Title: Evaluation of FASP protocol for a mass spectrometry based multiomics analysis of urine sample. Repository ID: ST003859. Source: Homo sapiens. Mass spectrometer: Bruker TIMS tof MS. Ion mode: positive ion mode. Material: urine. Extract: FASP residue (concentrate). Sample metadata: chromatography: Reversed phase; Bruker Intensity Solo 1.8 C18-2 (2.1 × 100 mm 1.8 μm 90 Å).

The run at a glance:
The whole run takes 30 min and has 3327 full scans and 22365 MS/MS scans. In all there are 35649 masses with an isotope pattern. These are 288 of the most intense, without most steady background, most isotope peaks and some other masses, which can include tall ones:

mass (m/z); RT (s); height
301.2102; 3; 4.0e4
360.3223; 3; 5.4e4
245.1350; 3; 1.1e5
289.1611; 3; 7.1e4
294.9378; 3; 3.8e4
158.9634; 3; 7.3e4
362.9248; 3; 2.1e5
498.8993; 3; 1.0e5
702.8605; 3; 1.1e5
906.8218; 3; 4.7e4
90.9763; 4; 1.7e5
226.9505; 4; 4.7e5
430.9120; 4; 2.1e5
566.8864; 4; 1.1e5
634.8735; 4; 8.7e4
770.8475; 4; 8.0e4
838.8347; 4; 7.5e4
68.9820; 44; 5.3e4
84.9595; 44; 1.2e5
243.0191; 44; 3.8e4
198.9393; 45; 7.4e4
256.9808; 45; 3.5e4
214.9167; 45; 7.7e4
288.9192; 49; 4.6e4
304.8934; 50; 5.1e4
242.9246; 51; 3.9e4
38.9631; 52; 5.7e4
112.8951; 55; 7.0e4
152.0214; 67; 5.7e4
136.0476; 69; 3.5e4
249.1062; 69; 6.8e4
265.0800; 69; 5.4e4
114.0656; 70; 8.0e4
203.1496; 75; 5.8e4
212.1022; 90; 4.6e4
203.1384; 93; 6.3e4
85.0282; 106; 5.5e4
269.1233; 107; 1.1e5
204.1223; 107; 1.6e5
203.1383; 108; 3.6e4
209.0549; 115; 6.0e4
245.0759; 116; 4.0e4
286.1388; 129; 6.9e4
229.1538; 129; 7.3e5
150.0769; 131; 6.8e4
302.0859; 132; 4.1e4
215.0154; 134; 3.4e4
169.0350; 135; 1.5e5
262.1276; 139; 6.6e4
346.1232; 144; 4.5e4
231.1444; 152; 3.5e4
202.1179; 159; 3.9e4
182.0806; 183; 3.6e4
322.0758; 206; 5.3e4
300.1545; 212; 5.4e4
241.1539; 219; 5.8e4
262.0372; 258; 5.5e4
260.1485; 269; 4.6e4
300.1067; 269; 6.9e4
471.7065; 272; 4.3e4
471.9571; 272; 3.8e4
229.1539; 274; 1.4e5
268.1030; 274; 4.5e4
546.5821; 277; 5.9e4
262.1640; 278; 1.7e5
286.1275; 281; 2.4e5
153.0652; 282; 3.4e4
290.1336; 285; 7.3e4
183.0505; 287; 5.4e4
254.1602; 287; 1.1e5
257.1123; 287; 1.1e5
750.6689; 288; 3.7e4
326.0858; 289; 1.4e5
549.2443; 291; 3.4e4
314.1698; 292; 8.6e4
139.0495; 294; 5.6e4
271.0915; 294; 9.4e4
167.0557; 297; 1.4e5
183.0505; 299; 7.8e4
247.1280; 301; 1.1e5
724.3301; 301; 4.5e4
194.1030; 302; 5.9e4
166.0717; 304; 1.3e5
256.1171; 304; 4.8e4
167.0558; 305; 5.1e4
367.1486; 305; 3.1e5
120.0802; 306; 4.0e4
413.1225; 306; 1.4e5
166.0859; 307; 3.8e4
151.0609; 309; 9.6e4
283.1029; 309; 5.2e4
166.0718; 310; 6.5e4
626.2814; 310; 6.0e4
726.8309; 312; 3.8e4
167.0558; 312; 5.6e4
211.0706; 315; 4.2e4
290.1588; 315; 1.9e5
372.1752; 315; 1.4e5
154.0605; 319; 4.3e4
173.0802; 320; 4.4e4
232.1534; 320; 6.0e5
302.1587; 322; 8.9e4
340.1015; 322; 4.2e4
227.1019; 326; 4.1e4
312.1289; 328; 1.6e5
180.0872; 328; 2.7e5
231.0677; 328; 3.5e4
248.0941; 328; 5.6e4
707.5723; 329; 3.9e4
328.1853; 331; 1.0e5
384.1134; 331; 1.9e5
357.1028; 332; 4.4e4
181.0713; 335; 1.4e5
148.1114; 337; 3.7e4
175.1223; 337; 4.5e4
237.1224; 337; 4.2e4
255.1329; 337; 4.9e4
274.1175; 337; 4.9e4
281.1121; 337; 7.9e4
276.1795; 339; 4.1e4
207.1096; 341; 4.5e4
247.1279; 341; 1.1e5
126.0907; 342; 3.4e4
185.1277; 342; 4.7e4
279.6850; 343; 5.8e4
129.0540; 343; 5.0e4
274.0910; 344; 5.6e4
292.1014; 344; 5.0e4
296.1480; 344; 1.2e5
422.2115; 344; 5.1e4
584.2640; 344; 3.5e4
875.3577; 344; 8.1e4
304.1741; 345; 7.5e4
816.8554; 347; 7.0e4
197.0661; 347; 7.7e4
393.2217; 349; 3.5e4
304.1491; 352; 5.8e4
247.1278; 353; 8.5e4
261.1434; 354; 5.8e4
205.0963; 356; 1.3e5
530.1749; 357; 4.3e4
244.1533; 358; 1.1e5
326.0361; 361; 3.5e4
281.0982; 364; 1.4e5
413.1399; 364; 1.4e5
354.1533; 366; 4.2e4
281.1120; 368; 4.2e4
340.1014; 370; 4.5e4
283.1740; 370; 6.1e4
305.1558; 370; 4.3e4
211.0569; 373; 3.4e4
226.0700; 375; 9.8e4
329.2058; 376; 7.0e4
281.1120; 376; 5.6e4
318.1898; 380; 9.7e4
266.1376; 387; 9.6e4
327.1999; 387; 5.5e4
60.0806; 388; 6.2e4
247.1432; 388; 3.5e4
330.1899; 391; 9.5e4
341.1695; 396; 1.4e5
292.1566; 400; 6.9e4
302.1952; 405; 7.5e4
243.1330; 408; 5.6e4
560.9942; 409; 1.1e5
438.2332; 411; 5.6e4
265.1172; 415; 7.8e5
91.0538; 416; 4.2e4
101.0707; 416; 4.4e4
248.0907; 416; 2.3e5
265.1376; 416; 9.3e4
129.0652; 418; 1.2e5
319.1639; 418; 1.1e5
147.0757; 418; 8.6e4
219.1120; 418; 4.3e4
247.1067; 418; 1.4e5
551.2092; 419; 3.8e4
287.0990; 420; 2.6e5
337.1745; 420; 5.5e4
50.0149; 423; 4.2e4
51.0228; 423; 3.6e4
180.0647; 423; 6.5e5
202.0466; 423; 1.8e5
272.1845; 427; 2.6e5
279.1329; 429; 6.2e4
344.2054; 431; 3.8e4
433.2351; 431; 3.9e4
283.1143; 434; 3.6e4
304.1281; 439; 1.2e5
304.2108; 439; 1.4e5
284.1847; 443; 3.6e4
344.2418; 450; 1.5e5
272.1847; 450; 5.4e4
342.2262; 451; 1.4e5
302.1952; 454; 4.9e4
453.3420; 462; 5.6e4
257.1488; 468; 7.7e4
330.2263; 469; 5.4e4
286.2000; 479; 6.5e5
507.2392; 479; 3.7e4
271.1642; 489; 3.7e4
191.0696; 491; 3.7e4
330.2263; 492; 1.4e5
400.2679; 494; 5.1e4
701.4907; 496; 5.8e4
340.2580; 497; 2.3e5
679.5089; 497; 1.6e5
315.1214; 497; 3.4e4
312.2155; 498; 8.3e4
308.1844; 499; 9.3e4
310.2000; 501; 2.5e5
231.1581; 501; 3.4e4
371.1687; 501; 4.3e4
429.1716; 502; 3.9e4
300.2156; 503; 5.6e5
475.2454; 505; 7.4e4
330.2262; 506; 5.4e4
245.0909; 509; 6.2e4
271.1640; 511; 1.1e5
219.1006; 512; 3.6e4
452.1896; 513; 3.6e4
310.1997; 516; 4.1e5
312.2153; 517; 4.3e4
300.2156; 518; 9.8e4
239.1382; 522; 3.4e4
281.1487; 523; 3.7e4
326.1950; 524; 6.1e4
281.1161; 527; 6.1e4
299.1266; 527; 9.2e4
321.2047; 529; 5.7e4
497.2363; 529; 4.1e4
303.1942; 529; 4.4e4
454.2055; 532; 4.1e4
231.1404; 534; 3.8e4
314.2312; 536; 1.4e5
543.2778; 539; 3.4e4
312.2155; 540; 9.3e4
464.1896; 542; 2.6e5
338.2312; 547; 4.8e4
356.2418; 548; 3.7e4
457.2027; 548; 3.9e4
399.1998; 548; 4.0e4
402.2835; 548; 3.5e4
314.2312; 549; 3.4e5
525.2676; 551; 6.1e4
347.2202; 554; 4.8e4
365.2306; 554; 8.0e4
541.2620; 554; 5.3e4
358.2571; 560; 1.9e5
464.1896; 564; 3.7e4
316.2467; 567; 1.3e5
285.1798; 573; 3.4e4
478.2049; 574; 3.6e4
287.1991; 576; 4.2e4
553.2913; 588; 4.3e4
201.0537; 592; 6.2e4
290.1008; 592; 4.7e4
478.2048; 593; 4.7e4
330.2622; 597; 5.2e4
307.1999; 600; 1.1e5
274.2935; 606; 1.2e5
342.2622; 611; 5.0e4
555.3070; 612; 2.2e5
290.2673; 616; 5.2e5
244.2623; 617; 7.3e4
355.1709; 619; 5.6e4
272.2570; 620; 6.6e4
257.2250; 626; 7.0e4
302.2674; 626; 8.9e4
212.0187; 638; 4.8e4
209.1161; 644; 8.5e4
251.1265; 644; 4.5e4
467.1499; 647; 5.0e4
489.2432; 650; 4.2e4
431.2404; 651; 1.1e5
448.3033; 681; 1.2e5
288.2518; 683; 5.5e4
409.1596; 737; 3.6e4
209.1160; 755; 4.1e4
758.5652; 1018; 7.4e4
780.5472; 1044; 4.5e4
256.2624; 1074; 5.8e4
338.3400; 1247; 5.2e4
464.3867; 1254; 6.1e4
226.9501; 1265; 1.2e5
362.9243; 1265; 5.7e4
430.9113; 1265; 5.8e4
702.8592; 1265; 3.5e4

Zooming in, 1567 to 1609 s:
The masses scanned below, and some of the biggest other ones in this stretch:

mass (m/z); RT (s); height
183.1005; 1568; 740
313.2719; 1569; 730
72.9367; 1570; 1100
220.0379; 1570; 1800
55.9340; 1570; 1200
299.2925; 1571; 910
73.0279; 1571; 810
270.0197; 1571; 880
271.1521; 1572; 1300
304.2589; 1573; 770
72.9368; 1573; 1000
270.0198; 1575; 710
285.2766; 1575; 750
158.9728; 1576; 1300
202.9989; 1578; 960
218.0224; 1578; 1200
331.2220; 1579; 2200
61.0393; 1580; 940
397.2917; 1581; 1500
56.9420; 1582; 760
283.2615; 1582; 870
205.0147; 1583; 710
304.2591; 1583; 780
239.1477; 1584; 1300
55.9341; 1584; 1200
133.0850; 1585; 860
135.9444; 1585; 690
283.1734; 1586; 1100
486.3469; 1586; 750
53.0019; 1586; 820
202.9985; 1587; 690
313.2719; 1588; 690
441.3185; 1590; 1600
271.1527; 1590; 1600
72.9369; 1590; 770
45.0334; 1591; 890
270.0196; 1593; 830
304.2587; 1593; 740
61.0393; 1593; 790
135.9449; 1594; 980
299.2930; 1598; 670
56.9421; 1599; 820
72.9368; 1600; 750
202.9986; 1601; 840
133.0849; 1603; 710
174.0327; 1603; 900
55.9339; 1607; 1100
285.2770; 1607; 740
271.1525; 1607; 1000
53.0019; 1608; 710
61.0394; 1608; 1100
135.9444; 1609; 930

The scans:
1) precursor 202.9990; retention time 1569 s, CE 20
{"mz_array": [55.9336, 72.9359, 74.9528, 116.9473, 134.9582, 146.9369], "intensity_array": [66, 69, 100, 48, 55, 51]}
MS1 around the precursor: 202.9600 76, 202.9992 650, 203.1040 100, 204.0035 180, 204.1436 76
Reads as inorganic or metal-containing ion. Confidence 0.65.

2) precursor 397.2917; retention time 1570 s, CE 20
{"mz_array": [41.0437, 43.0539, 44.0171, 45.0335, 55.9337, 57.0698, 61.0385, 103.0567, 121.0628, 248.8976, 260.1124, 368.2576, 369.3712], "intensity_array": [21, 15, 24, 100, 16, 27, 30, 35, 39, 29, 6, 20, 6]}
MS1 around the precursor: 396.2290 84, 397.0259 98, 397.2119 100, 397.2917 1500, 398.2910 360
Small ions: 57.0698 C4H9+, 45.0335 C2H5O+, 43.0539 C3H7+.

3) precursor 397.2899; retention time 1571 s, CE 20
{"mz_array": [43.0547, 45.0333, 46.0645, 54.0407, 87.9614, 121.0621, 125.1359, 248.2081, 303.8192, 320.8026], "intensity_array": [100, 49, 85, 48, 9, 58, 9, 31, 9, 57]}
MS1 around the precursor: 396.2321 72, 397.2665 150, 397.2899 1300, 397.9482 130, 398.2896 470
Small ions: 46.0645 C2H8N+, 45.0333 C2H5O+.

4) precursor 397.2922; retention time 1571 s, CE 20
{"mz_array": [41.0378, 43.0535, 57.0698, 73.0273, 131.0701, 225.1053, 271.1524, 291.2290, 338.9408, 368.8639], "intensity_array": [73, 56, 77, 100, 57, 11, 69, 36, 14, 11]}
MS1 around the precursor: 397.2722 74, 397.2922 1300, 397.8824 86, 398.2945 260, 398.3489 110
Small ions: 131.0701 C6H11O3+, 57.0698 C4H9+, 43.0535 C3H7+, 41.0378 C3H5+.

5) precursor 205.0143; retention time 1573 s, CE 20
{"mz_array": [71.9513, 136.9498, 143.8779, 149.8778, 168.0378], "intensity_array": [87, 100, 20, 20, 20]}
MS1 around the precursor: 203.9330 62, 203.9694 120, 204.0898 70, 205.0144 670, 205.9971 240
Reads as inorganic or metal-containing ion. Confidence 0.65.

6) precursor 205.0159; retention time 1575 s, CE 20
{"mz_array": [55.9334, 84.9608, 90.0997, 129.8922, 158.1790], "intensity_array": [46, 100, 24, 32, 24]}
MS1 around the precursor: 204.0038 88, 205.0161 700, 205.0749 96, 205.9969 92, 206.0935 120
Reads as inorganic or metal-containing ion. Confidence 0.65.

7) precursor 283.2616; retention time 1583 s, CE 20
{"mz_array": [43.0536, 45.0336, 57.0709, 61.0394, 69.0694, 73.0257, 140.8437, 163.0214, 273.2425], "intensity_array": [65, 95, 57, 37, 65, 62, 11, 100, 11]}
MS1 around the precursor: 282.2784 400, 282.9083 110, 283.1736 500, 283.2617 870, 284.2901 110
Tentative composition C18H35O2+. The spectrum may be mixed.

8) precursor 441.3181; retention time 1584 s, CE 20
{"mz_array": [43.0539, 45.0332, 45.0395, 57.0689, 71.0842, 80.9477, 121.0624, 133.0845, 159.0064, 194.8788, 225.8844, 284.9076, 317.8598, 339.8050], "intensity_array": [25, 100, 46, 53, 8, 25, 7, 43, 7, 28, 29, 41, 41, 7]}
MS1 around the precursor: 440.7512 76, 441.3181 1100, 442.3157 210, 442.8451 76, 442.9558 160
Small ions: 45.0332 C2H5O+, 43.0539 C3H7+.

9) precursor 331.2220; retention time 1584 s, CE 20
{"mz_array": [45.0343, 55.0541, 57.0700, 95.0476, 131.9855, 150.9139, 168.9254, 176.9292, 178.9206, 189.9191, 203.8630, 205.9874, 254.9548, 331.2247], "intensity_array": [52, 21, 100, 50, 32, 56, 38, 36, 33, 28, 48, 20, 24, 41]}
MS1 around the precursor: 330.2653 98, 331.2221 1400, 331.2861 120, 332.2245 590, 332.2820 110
Small ions: 57.0700 C4H9+, 55.0541 C4H7+.

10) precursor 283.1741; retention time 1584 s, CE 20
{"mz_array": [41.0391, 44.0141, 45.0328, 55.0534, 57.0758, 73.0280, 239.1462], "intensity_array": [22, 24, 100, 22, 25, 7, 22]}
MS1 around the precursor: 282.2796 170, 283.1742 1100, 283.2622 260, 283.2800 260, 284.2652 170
Likely formula C12H26O7 ([M+H]+, ion C12H27O7+). Confidence 0.80.
Annotated peaks: m/z 73.0280 C3H5O2+ | m/z 55.0534 C4H7+ | m/z 45.0328 C2H5O+ | m/z 41.0391 C3H5+
Candidates for C12H26O7 [M+H]+, with the chance of each: Hexaethylene glycol, OCCOCCOCCOCCOCCOCCO, p=0.12 | OCCOCC(CCO)(COCCO)COCCO, p=0.11 | not listed, p=0.77

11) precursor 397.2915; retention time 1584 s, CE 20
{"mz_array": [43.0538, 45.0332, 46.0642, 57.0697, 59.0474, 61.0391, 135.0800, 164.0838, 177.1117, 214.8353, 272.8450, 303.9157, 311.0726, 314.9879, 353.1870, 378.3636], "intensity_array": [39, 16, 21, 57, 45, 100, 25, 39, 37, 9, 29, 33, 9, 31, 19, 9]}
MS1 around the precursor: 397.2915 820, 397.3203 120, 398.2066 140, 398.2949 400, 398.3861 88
Tentative composition C23H41O5+. This scan alone may not settle the call. Some main peaks are unassigned, so the spectrum may be mixed.

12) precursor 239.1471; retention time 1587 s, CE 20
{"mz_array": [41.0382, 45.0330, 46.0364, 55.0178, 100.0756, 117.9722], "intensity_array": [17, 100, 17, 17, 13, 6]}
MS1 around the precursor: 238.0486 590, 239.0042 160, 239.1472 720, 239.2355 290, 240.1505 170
Likely formula C10H22O6 ([M+H]+, ion C10H23O6+). This scan alone may not settle the call. Confidence 0.92.
Annotated peaks: m/z 55.0178 C3H3O+ | m/z 45.0330 C2H5O+ | m/z 41.0382 C3H5+
Candidates for C10H22O6 [M+H]+, with the chance of each: pentaethylene glycol, OCCOCCOCCOCCOCCO, p=0.27 | not listed, p=0.73

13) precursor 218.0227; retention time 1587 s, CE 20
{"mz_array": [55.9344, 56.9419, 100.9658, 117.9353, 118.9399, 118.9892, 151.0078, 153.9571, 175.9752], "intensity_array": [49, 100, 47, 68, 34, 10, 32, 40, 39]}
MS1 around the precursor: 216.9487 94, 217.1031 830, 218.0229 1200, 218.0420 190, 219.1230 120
Reads as inorganic or metal-containing ion. Confidence 0.65.

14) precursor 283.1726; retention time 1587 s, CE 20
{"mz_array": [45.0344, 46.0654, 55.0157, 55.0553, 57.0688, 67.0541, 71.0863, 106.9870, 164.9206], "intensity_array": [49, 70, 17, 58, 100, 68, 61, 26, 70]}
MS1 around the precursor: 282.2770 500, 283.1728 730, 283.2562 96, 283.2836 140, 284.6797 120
Tentative composition C12H27O7+. This scan alone may not settle the call.

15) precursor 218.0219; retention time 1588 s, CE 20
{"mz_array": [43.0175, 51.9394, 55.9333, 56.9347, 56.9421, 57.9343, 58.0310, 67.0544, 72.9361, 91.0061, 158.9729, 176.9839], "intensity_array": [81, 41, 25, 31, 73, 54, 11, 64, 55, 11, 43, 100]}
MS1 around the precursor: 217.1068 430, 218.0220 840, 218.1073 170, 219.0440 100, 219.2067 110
Reads as inorganic or metal-containing ion. Confidence 0.65.

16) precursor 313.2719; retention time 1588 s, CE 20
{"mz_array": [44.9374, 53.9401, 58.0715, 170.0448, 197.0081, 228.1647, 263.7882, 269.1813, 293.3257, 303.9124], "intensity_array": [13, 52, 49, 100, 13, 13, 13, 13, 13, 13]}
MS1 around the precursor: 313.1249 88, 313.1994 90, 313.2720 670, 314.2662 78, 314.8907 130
The ion is C19H37O3+. This scan alone may not settle the call. Some main peaks are unassigned, so the spectrum may be mixed.

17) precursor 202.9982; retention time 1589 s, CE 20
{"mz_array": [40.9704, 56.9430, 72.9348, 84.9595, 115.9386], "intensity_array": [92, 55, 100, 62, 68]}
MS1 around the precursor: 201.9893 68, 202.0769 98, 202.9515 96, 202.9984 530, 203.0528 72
Reads as inorganic or metal-containing ion. Confidence 0.65.

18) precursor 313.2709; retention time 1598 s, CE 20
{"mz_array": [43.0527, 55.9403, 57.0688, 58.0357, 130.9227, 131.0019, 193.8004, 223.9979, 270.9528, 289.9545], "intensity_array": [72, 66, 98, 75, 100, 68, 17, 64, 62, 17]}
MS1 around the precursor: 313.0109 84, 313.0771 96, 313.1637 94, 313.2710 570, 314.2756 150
Tentative composition C19H37O3+. This scan alone may not settle the call. Some main peaks are unassigned, so the spectrum may be mixed.

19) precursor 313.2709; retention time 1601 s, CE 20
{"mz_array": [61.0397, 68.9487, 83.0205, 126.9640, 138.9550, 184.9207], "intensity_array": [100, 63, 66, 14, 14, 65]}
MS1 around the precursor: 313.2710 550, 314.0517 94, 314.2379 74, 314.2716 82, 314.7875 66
Tentative composition C19H37O3+. This scan alone may not settle the call. Some main peaks are unassigned, so the spectrum may be mixed.

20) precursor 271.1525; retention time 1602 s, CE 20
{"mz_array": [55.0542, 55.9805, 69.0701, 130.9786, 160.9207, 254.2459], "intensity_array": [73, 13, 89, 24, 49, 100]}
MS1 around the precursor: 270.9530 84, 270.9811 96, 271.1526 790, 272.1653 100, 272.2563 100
Small ions: 69.0701 C5H9+, 55.0542 C4H7+.

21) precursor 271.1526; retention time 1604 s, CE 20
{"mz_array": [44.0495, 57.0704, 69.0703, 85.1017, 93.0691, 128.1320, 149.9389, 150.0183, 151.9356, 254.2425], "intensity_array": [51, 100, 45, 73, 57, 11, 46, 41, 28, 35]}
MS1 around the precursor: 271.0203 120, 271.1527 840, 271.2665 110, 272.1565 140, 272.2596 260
Small ions: 93.0691 C7H9+, 44.0495 C2H6N+.

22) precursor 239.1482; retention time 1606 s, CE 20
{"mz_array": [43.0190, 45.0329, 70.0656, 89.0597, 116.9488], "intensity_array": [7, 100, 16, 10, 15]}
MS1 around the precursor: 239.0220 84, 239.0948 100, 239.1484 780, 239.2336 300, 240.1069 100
Small ions: 89.0597 C4H9O2+, 45.0329 C2H5O+.

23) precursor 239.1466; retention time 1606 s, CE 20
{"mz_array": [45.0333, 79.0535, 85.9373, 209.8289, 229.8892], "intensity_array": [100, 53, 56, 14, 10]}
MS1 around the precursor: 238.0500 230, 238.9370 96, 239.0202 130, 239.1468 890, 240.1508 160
Small ions: 79.0535 C6H7+, 45.0333 C2H5O+.

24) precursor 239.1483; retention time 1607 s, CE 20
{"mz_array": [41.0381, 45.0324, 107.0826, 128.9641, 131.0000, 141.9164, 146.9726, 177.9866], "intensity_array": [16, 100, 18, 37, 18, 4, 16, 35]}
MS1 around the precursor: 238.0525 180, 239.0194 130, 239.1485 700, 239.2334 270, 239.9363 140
The ion is C10H23O6+. This scan alone may not settle the call. Some main peaks are unassigned, so the spectrum may be mixed. The spectrum may be mixed.

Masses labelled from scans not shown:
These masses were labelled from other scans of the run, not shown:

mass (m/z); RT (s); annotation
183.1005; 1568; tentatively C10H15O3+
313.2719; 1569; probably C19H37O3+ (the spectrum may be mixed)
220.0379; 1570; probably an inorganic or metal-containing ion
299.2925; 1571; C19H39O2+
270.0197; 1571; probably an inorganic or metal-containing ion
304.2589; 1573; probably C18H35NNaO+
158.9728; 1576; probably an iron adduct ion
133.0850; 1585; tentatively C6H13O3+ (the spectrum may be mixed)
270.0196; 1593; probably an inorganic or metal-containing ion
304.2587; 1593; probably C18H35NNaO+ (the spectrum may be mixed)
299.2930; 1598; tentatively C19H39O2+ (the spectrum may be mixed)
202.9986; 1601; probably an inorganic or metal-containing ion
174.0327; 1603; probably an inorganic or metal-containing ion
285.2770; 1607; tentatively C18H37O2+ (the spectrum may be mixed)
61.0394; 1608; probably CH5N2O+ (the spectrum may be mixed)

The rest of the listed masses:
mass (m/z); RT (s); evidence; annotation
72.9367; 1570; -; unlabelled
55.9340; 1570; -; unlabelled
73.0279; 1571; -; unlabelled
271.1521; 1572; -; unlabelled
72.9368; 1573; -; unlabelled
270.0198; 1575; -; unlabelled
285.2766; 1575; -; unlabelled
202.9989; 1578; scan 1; probably an inorganic or metal-containing ion
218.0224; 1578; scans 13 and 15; probably an inorganic or metal-containing ion
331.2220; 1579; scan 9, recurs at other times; unlabelled (perhaps background, or a peak's tail)
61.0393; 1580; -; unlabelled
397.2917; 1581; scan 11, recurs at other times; tentatively C23H41O5+ (the spectrum may be mixed) (perhaps background, or a peak's tail)
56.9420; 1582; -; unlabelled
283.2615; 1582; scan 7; tentatively C18H35O2+ (the spectrum may be mixed)
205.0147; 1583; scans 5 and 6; probably an inorganic or metal-containing ion
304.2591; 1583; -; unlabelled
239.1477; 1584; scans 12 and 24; probably C10H22O6 [M+H]+
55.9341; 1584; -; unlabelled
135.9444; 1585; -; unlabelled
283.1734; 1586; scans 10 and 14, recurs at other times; probably C12H26O7 [M+H]+ (perhaps background, or a peak's tail)
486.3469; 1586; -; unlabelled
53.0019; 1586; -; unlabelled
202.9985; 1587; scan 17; probably an inorganic or metal-containing ion
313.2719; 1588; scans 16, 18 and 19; probably C19H37O3+ (the spectrum may be mixed)
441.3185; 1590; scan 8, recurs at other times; unlabelled (perhaps background, or a peak's tail)
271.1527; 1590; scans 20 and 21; unlabelled
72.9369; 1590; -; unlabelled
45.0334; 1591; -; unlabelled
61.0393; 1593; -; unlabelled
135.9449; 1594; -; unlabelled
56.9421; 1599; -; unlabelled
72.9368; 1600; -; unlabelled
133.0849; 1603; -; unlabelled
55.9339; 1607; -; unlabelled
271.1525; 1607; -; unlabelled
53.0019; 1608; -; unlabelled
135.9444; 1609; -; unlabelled